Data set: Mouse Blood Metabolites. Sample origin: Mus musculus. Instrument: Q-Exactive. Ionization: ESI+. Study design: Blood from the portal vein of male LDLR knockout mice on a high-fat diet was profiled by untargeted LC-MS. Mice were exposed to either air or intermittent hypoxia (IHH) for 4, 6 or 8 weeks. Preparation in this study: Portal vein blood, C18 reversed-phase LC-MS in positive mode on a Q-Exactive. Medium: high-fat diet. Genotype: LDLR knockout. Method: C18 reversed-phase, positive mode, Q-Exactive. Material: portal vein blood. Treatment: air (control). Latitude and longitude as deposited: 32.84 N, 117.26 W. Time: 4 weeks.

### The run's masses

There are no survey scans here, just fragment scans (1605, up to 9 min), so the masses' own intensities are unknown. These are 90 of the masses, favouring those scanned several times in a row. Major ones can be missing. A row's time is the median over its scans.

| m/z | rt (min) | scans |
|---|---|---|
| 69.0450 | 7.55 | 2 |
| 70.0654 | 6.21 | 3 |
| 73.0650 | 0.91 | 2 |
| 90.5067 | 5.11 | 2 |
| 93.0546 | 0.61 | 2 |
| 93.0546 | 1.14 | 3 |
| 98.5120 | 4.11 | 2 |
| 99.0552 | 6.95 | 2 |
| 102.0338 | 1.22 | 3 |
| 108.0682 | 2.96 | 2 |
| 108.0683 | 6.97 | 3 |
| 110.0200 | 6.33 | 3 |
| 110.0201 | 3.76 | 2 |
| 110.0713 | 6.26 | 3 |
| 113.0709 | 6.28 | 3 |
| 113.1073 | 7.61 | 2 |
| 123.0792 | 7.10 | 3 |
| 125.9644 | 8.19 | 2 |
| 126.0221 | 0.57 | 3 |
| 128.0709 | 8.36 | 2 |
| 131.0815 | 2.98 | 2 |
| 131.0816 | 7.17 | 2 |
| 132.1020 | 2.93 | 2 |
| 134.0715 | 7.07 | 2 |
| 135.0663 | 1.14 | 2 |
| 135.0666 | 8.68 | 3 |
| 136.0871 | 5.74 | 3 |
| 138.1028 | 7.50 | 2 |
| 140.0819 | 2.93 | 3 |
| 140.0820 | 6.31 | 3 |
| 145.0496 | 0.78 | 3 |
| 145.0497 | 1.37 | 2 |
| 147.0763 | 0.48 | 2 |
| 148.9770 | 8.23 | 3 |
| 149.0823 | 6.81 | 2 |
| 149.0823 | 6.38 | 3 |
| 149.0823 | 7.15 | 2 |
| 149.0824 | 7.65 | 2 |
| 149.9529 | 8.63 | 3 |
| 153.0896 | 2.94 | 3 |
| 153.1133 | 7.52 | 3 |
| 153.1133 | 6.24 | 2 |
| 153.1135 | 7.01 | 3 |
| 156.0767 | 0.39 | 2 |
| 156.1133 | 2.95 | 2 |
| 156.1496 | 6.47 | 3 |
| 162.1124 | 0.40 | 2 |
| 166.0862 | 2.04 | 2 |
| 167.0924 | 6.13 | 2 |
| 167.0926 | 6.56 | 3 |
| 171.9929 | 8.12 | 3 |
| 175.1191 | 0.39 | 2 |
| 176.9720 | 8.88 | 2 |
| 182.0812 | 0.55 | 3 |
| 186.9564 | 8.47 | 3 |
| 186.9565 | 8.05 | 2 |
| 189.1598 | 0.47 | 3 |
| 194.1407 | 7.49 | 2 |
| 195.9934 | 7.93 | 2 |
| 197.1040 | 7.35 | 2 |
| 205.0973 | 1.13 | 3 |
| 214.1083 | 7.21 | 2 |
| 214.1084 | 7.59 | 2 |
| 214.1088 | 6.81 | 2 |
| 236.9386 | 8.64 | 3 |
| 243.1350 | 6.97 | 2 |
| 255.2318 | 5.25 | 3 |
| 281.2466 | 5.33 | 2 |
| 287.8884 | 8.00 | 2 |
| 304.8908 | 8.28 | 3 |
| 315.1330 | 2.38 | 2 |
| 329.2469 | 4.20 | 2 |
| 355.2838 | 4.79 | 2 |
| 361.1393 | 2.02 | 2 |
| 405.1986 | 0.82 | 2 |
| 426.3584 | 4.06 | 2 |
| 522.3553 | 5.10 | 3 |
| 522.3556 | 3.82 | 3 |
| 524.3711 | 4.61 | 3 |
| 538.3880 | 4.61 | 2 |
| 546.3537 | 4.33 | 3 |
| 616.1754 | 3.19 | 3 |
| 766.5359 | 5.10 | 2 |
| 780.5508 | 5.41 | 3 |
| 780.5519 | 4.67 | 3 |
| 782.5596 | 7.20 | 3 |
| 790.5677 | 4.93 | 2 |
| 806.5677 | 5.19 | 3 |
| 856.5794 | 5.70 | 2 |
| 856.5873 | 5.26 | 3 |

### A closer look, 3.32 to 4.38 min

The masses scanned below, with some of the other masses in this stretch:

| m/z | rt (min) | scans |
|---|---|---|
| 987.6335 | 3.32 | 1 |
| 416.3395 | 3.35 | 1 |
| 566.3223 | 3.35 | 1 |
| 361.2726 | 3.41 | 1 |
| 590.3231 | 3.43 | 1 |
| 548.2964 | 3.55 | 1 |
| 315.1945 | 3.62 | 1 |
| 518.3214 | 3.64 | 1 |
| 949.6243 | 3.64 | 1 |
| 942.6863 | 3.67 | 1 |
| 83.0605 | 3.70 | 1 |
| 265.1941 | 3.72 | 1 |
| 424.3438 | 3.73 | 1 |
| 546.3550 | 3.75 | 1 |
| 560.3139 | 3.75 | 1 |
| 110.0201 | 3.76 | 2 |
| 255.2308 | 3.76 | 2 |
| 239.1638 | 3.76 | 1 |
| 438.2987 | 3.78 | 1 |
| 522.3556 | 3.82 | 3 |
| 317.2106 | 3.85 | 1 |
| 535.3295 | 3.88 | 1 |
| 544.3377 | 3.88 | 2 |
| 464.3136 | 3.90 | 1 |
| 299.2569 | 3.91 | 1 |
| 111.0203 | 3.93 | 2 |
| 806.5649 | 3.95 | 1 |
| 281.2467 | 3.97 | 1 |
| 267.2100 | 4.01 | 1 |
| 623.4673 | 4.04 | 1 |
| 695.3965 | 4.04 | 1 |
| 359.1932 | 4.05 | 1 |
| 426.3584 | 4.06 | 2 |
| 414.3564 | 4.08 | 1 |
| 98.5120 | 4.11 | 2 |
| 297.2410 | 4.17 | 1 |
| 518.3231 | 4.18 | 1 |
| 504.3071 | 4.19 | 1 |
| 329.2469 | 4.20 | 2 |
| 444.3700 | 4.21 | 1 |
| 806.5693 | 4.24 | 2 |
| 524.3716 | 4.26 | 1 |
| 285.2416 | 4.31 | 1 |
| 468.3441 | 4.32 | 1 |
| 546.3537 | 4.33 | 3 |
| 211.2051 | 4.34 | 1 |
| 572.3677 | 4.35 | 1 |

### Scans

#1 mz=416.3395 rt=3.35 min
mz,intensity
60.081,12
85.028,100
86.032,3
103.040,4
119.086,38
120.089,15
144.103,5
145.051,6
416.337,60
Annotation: A weak lead: CAR 16:0;O, C23H45NO5, [M+H]+. (p = 0.65).
Fragment ions: 60.081 = C3H10N+ | 85.028 = C4H5O2+ | 103.040 = C4H7O3+ | 119.086 = C9H11+ | 144.103 = C7H14NO2+ | 416.337 = C23H46NO5+ (precursor)

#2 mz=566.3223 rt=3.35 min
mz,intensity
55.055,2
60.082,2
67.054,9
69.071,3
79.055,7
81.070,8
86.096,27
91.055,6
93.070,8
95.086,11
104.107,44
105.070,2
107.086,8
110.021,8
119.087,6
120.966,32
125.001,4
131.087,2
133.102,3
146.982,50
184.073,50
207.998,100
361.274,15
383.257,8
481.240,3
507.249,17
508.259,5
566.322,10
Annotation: Ion C28H50NNaO7P+, likely [M+Na]+ of C28H50NO7P; structure open. (p = 0.89).
Fragment ions: 67.054 = C5H7+ | 79.055 = C6H7+ | 81.070 = C6H9+ | 86.096 = C5H12N+ | 91.055 = C7H7+ | 93.070 = C7H9+ | 95.086 = C7H11+ | 104.107 = C5H14NO+ | 107.086 = C8H11+ | 110.021 = C3H5NNaO2+ | 146.982 = C2H5NaO4P+ | 207.998 = C3H8NNaO6P+ | 507.249 = C25H41NaO7P+ | 566.322 = C28H50NNaO7P+ (precursor)

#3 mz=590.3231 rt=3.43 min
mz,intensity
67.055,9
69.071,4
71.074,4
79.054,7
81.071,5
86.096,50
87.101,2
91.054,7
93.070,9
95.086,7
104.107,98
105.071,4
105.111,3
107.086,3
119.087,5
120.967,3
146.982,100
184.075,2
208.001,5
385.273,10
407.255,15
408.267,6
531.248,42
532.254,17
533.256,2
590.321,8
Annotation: A weak lead: LPC 22:6, C30H50NO7P, [M+Na]+. (p = 0.69).
Fragment ions: 67.055 = C5H7+ | 79.054 = C6H7+ | 81.071 = C6H9+ | 86.096 = C5H12N+ | 91.054 = C7H7+ | 93.070 = C7H9+ | 95.086 = C7H11+ | 104.107 = C5H14NO+ | 105.071 = C8H9+ | 146.982 = C2H5NaO4P+ | 531.248 = C27H41NaO7P+ | 590.321 = C30H50NNaO7P+ (precursor)

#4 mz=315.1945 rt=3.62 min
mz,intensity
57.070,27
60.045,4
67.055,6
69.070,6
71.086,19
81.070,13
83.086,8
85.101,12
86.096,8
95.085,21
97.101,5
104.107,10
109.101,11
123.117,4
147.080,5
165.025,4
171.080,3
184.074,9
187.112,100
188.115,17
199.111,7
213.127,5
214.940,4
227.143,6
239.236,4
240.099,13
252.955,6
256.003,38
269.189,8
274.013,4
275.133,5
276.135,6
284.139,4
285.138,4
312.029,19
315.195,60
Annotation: Tentatively CC(C)c1ccc2c(c1)C(=O)CC1C(C)(C(=O)O)CCCC21C (C20H26O3, [M+H]+). (p = 0.52).
Candidates for C20H26O3 [M+H]+, with the chance of each: 0.52 CC(C)c1ccc2c(c1)C(=O)CC1C(C)(C(=O)O)CCCC21C | 0.08 CC(C)c1ccc2c(c1)C(=O)CC1C(C)(OC=O)CCCC21C | 0.05 CC(C)c1ccc2c(c1)C(=O)CC1(C)C(C(=O)O)CCCC21C | 0.35 not listed
Fragment ions: 57.070 = C4H9+ | 67.055 = C5H7+ | 69.070 = C5H9+ | 71.086 = C5H11+ | 81.070 = C6H9+ | 83.086 = C6H11+ | 85.101 = C6H13+ | 95.085 = C7H11+ | 97.101 = C7H13+ | 109.101 = C8H13+ | 123.117 = C9H15+ | 147.080 = C10H11O+ | 187.112 = C13H15O+ | 199.111 = C14H15O+ | 213.127 = C15H17O+ | 227.143 = C16H19O+ | 269.189 = C19H25O+ | 315.195 = C20H27O3+ (precursor)

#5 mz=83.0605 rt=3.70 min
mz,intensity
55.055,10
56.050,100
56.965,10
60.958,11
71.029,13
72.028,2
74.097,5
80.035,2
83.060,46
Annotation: Tentatively Fomepizole, Cc1cn[nH]c1 (C4H6N2, [M+H]+). (p = 0.51).
Candidates for C4H6N2 [M+H]+, with the chance of each: 0.51 Fomepizole, Cc1cn[nH]c1 | 0.07 4-methylimidazole, Cc1cnc[nH]1 | 0.42 not listed
Fragment ions: 56.050 = C3H6N+ | 83.060 = C4H7N2+ (precursor)

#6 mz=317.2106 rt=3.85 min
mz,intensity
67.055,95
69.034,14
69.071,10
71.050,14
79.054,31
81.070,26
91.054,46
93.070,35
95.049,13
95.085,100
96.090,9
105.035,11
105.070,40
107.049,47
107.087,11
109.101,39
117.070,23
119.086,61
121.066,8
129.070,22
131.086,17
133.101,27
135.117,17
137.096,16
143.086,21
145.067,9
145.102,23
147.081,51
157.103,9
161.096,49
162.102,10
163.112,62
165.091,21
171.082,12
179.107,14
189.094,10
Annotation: Likely the lipid FA 20:6;O (C20H28O3, [M+H]+). (p = 0.76).
Fragment ions: 67.055 = C5H7+ | 69.034 = C4H5O+ | 69.071 = C5H9+ | 71.050 = C4H7O+ | 79.054 = C6H7+ | 81.070 = C6H9+ | 91.054 = C7H7+ | 93.070 = C7H9+ | 95.049 = C6H7O+ | 95.085 = C7H11+ | 105.035 = C7H5O+ | 105.070 = C8H9+ | 107.049 = C7H7O+ | 107.087 = C8H11+ | 109.101 = C8H13+ | 117.070 = C9H9+ | 119.086 = C9H11+ | 121.066 = C8H9O+ | 129.070 = C10H9+ | 131.086 = C10H11+ | 133.101 = C10H13+ | 135.117 = C10H15+ | 137.096 = C9H13O+ | 143.086 = C11H11+ | 145.102 = C11H13+ | 147.081 = C10H11O+ | 161.096 = C11H13O+ | 163.112 = C11H15O+ | 165.091 = C10H13O2+ | 179.107 = C11H15O2+

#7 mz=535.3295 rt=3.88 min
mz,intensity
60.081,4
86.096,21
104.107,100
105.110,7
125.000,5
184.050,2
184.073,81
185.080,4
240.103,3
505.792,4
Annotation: By mass alone: 104.107 C5H14NO+, 86.096 C5H12N+. Possible markers: 104.107 (choline).

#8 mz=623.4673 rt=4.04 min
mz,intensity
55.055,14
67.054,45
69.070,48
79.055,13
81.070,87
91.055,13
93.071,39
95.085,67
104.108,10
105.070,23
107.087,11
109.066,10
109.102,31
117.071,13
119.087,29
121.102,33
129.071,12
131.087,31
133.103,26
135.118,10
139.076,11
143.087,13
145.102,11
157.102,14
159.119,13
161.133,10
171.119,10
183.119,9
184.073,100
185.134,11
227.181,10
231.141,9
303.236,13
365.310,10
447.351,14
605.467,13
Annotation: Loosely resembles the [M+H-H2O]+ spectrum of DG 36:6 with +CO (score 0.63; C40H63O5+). By mass alone: 161.133 C12H17+, 157.102 C12H13+, 145.102 C11H13+, 143.087 C11H11+, 135.118 C10H15+, 129.071 C10H9+, 121.102 C9H13+, 117.071 C9H9+, 109.102 C8H13+, 109.066 C7H9O+, 107.087 C8H11+, 105.070 C8H9+, 104.108 C5H14NO+, 95.085 C7H11+, 93.071 C7H9+, 91.055 C7H7+, 81.070 C6H9+, 79.055 C6H7+, 69.070 C5H9+, 67.054 C5H7+, 55.055 C4H7+.

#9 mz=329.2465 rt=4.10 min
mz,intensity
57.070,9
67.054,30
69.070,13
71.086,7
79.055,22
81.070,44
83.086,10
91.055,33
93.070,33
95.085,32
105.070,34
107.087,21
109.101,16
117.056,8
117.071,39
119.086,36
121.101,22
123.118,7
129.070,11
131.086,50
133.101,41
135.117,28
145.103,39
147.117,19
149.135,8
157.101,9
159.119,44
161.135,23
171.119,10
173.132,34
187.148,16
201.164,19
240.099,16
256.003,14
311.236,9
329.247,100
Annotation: The ion is C22H33O2+. (p = 1.00).
Fragment ions: 57.070 = C4H9+ | 67.054 = C5H7+ | 69.070 = C5H9+ | 71.086 = C5H11+ | 79.055 = C6H7+ | 81.070 = C6H9+ | 83.086 = C6H11+ | 91.055 = C7H7+ | 93.070 = C7H9+ | 95.085 = C7H11+ | 105.070 = C8H9+ | 107.087 = C8H11+ | 109.101 = C8H13+ | 119.086 = C9H11+ | 121.101 = C9H13+ | 129.070 = C10H9+ | 131.086 = C10H11+ | 133.101 = C10H13+ | 135.117 = C10H15+ | 147.117 = C11H15+ | 157.101 = C12H13+ | 173.132 = C13H17+ | 187.148 = C14H19+ | 201.164 = C15H21+ | 311.236 = C22H31O+ | 329.247 = C22H33O2+ (precursor)

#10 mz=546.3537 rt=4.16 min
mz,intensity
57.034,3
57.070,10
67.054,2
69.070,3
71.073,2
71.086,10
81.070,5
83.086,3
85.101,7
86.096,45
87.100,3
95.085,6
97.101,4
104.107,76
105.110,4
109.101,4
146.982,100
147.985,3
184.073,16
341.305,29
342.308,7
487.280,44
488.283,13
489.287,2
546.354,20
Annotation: The ion is C26H54NNaO7P+. (p = 1.00). Class: Glycerophospholipids.
Fragment ions: 57.070 = C4H9+ | 71.086 = C5H11+ | 81.070 = C6H9+ | 85.101 = C6H13+ | 86.096 = C5H12N+ | 95.085 = C7H11+ | 104.107 = C5H14NO+ | 109.101 = C8H13+ | 146.982 = C2H5NaO4P+ | 341.305 = C21H41O3+ | 487.280 = C23H45NaO7P+ | 546.354 = C26H54NNaO7P+ (precursor)

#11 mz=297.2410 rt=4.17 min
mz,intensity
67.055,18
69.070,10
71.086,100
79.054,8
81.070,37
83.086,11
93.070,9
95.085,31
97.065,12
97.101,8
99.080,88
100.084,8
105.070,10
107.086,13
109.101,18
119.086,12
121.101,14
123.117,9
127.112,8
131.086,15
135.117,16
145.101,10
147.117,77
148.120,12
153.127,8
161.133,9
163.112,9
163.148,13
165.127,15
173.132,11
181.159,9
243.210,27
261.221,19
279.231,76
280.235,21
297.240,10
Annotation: The ion is C18H33O3+. (p = 1.00).
Fragment ions: 67.055 = C5H7+ | 69.070 = C5H9+ | 71.086 = C5H11+ | 79.054 = C6H7+ | 81.070 = C6H9+ | 83.086 = C6H11+ | 93.070 = C7H9+ | 95.085 = C7H11+ | 97.065 = C6H9O+ | 97.101 = C7H13+ | 99.080 = C6H11O+ | 105.070 = C8H9+ | 107.086 = C8H11+ | 109.101 = C8H13+ | 119.086 = C9H11+ | 121.101 = C9H13+ | 123.117 = C9H15+ | 127.112 = C8H15O+ | 131.086 = C10H11+ | 135.117 = C10H15+ | 145.101 = C11H13+ | 147.117 = C11H15+ | 153.127 = C10H17O+ | 161.133 = C12H17+ | 163.112 = C11H15O+ | 163.148 = C12H19+ | 165.127 = C11H17O+ | 181.159 = C12H21O+ | 243.210 = C18H27+ | 261.221 = C18H29O+ | 279.231 = C18H31O2+ | 297.240 = C18H33O3+ (precursor)

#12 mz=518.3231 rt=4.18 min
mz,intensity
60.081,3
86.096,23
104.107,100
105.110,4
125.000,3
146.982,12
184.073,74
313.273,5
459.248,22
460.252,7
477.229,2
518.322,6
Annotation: Ion C26H49NO7P+, likely [M+H]+ of C26H48NO7P; structure open. (p = 0.87).
Fragment ions: 86.096 = C5H12N+ | 104.107 = C5H14NO+ | 184.073 = C5H15NO4P+ | 313.273 = C19H37O3+ | 459.248 = C23H40O7P+ | 518.322 = C26H49NO7P+ (precursor)

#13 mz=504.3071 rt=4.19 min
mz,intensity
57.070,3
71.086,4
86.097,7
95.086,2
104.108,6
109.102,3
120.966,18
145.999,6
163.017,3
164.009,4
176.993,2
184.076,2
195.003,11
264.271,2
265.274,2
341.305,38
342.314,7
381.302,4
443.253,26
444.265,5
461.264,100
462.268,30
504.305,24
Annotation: C23H48NO7P, [M+Na]+: LPE 18:0 or an isomer (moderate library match). Branching and the place of the chain on the backbone are not determined.
Fragment ions: 145.999 = C4H5NO3P+ | 195.003 = C3H9NaO6P+ | 341.305 = C21H41O3+ | 443.253 = C21H41NaO6P+ | 461.264 = C21H43NaO7P+ | 504.305 = C23H48NNaO7P+ (precursor)

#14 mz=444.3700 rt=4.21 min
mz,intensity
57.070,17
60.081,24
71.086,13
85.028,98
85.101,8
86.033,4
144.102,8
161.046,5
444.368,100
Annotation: acylcarnitine; CAR 18:0;O; C25H49NO5; [M+H]+.
Fragment ions: 57.070 = C4H9+ | 60.081 = C3H10N+ | 71.086 = C5H11+ | 85.028 = C4H5O2+ | 85.101 = C6H13+ | 144.102 = C7H14NO2+ | 444.368 = C25H50NO5+ (precursor)

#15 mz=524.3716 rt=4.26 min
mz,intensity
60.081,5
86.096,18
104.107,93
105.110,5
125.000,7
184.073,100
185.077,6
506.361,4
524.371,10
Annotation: Level 3: LPC 18:0 | C26H54NO7P | [M+H]+.
Fragment ions: 60.081 = C3H10N+ | 86.096 = C5H12N+ | 104.107 = C5H14NO+ | 125.000 = C2H6O4P+ | 184.073 = C5H15NO4P+ | 524.371 = C26H55NO7P+ (precursor)

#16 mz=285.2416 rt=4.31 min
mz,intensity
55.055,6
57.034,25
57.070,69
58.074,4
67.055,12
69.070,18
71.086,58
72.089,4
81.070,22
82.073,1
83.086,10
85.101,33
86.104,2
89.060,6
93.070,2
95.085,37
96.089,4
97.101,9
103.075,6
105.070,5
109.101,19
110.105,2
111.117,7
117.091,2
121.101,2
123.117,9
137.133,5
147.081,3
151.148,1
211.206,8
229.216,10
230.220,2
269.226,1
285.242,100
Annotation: Tentative composition C17H33O3+. (p = 0.80).
Fragment ions: 55.055 = C4H7+ | 57.034 = C3H5O+ | 57.070 = C4H9+ | 67.055 = C5H7+ | 69.070 = C5H9+ | 71.086 = C5H11+ | 81.070 = C6H9+ | 83.086 = C6H11+ | 85.101 = C6H13+ | 95.085 = C7H11+ | 97.101 = C7H13+ | 103.075 = C5H11O2+ | 105.070 = C8H9+ | 109.101 = C8H13+ | 111.117 = C8H15+ | 123.117 = C9H15+ | 137.133 = C10H17+ | 211.206 = C14H27O+ | 229.216 = C14H29O2+ | 285.242 = C17H33O3+ (precursor)

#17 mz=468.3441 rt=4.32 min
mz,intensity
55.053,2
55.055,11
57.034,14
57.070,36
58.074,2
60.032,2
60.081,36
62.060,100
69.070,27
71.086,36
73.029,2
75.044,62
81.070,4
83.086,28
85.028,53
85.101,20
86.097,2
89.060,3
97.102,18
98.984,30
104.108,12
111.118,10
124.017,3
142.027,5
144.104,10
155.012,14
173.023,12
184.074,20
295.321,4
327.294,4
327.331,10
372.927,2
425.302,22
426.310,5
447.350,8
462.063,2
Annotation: The ion is C23H51NO6P+. (p = 1.00).
Fragment ions: 55.055 = C4H7+ | 57.034 = C3H5O+ | 57.070 = C4H9+ | 60.081 = C3H10N+ | 62.060 = C2H8NO+ | 69.070 = C5H9+ | 71.086 = C5H11+ | 75.044 = C3H7O2+ | 83.086 = C6H11+ | 85.028 = C4H5O2+ | 85.101 = C6H13+ | 97.102 = C7H13+ | 98.984 = H4O4P+ | 104.108 = C5H14NO+ | 111.118 = C8H15+ | 142.027 = C2H9NO4P+ | 184.074 = C5H15NO4P+ | 425.302 = C21H46O6P+

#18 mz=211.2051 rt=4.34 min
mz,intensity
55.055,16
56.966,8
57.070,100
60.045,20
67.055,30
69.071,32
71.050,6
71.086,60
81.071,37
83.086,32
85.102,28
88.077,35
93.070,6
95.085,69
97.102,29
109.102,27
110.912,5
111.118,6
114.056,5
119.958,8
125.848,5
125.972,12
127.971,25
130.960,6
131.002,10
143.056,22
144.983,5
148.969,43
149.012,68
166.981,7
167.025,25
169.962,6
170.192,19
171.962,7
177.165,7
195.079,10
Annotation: The ion is C14H27O+. (p = 0.99).
Fragment ions: 55.055 = C4H7+ | 57.070 = C4H9+ | 67.055 = C5H7+ | 69.071 = C5H9+ | 71.050 = C4H7O+ | 71.086 = C5H11+ | 81.071 = C6H9+ | 83.086 = C6H11+ | 85.102 = C6H13+ | 93.070 = C7H9+ | 95.085 = C7H11+ | 97.102 = C7H13+ | 109.102 = C8H13+ | 111.118 = C8H15+

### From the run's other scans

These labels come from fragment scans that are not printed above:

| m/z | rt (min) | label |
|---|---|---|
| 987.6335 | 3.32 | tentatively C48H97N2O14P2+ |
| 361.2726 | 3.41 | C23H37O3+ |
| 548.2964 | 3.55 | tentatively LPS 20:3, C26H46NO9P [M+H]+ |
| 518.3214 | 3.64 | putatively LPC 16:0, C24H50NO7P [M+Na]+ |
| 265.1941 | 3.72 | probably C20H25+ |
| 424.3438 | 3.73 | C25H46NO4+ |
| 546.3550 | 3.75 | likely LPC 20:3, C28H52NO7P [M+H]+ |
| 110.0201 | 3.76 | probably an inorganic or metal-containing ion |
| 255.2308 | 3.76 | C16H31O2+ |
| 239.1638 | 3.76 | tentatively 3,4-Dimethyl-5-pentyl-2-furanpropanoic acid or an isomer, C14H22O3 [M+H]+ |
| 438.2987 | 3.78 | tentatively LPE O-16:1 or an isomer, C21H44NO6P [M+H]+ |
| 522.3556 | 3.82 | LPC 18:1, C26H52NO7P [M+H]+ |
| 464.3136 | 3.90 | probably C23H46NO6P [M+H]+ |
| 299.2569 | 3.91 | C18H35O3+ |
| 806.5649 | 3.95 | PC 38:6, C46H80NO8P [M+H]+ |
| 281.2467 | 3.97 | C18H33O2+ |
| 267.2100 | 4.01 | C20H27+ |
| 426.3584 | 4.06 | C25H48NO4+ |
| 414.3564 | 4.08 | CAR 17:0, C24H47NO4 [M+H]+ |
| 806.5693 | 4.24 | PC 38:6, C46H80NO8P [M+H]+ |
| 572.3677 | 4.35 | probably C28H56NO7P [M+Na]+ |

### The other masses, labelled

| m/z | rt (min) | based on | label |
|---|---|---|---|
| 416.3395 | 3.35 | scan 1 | tentatively CAR 16:0;O, C23H45NO5 [M+H]+ |
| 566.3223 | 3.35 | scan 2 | probably C28H50NO7P [M+Na]+ |
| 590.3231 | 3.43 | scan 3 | tentatively LPC 22:6, C30H50NO7P [M+Na]+ |
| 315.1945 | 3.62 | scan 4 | tentatively CC(C)c1ccc2c(c1)C(=O)CC1C(C)(C(=O)O)CCCC21C, C20H26O3 [M+H]+ |
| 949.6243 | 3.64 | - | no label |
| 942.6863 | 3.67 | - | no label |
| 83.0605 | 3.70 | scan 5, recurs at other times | tentatively Fomepizole, C4H6N2 [M+H]+ (perhaps background, or a peak's tail) |
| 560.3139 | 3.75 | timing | probably [M+K]+ of the molecule that gives 522.3556 (LPC 18:1) |
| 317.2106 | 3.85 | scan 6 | likely FA 20:6;O, C20H28O3 [M+H]+ |
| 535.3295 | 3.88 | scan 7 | no label |
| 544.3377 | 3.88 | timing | probably [M+Na]+ of the molecule that gives 522.3556 (LPC 18:1) |
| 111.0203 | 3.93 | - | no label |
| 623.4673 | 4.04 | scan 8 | no label |
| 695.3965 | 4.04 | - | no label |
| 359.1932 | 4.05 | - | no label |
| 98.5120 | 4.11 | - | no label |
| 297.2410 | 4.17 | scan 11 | C18H33O3+ |
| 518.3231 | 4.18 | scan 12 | probably C26H48NO7P [M+H]+ |
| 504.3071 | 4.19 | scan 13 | tentatively LPE 18:0 or an isomer, C23H48NO7P [M+Na]+ |
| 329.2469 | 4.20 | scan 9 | C22H33O2+ |
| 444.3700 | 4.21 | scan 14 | CAR 18:0;O, C25H49NO5 [M+H]+ |
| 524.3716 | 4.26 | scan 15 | LPC 18:0, C26H54NO7P [M+H]+ |
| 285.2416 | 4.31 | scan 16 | tentatively C17H33O3+ |
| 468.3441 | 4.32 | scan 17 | C23H51NO6P+ |
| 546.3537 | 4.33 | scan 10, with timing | probably [M+Na]+ of the molecule that gives 524.3716 (LPC 18:0) |
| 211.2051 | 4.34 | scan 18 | C14H27O+ |

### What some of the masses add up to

- At 3.82 min, 3 masses probably come from one molecule, LPC 18:1 (C26H52NO7P): 522.3556 [M+H]+, 544.3377 [M+Na]+ and 560.3139 [M+K]+.
- At 4.26 min, 2 masses probably come from one molecule, LPC 18:0 (C26H54NO7P): 524.3716 [M+H]+ and 546.3537 [M+Na]+.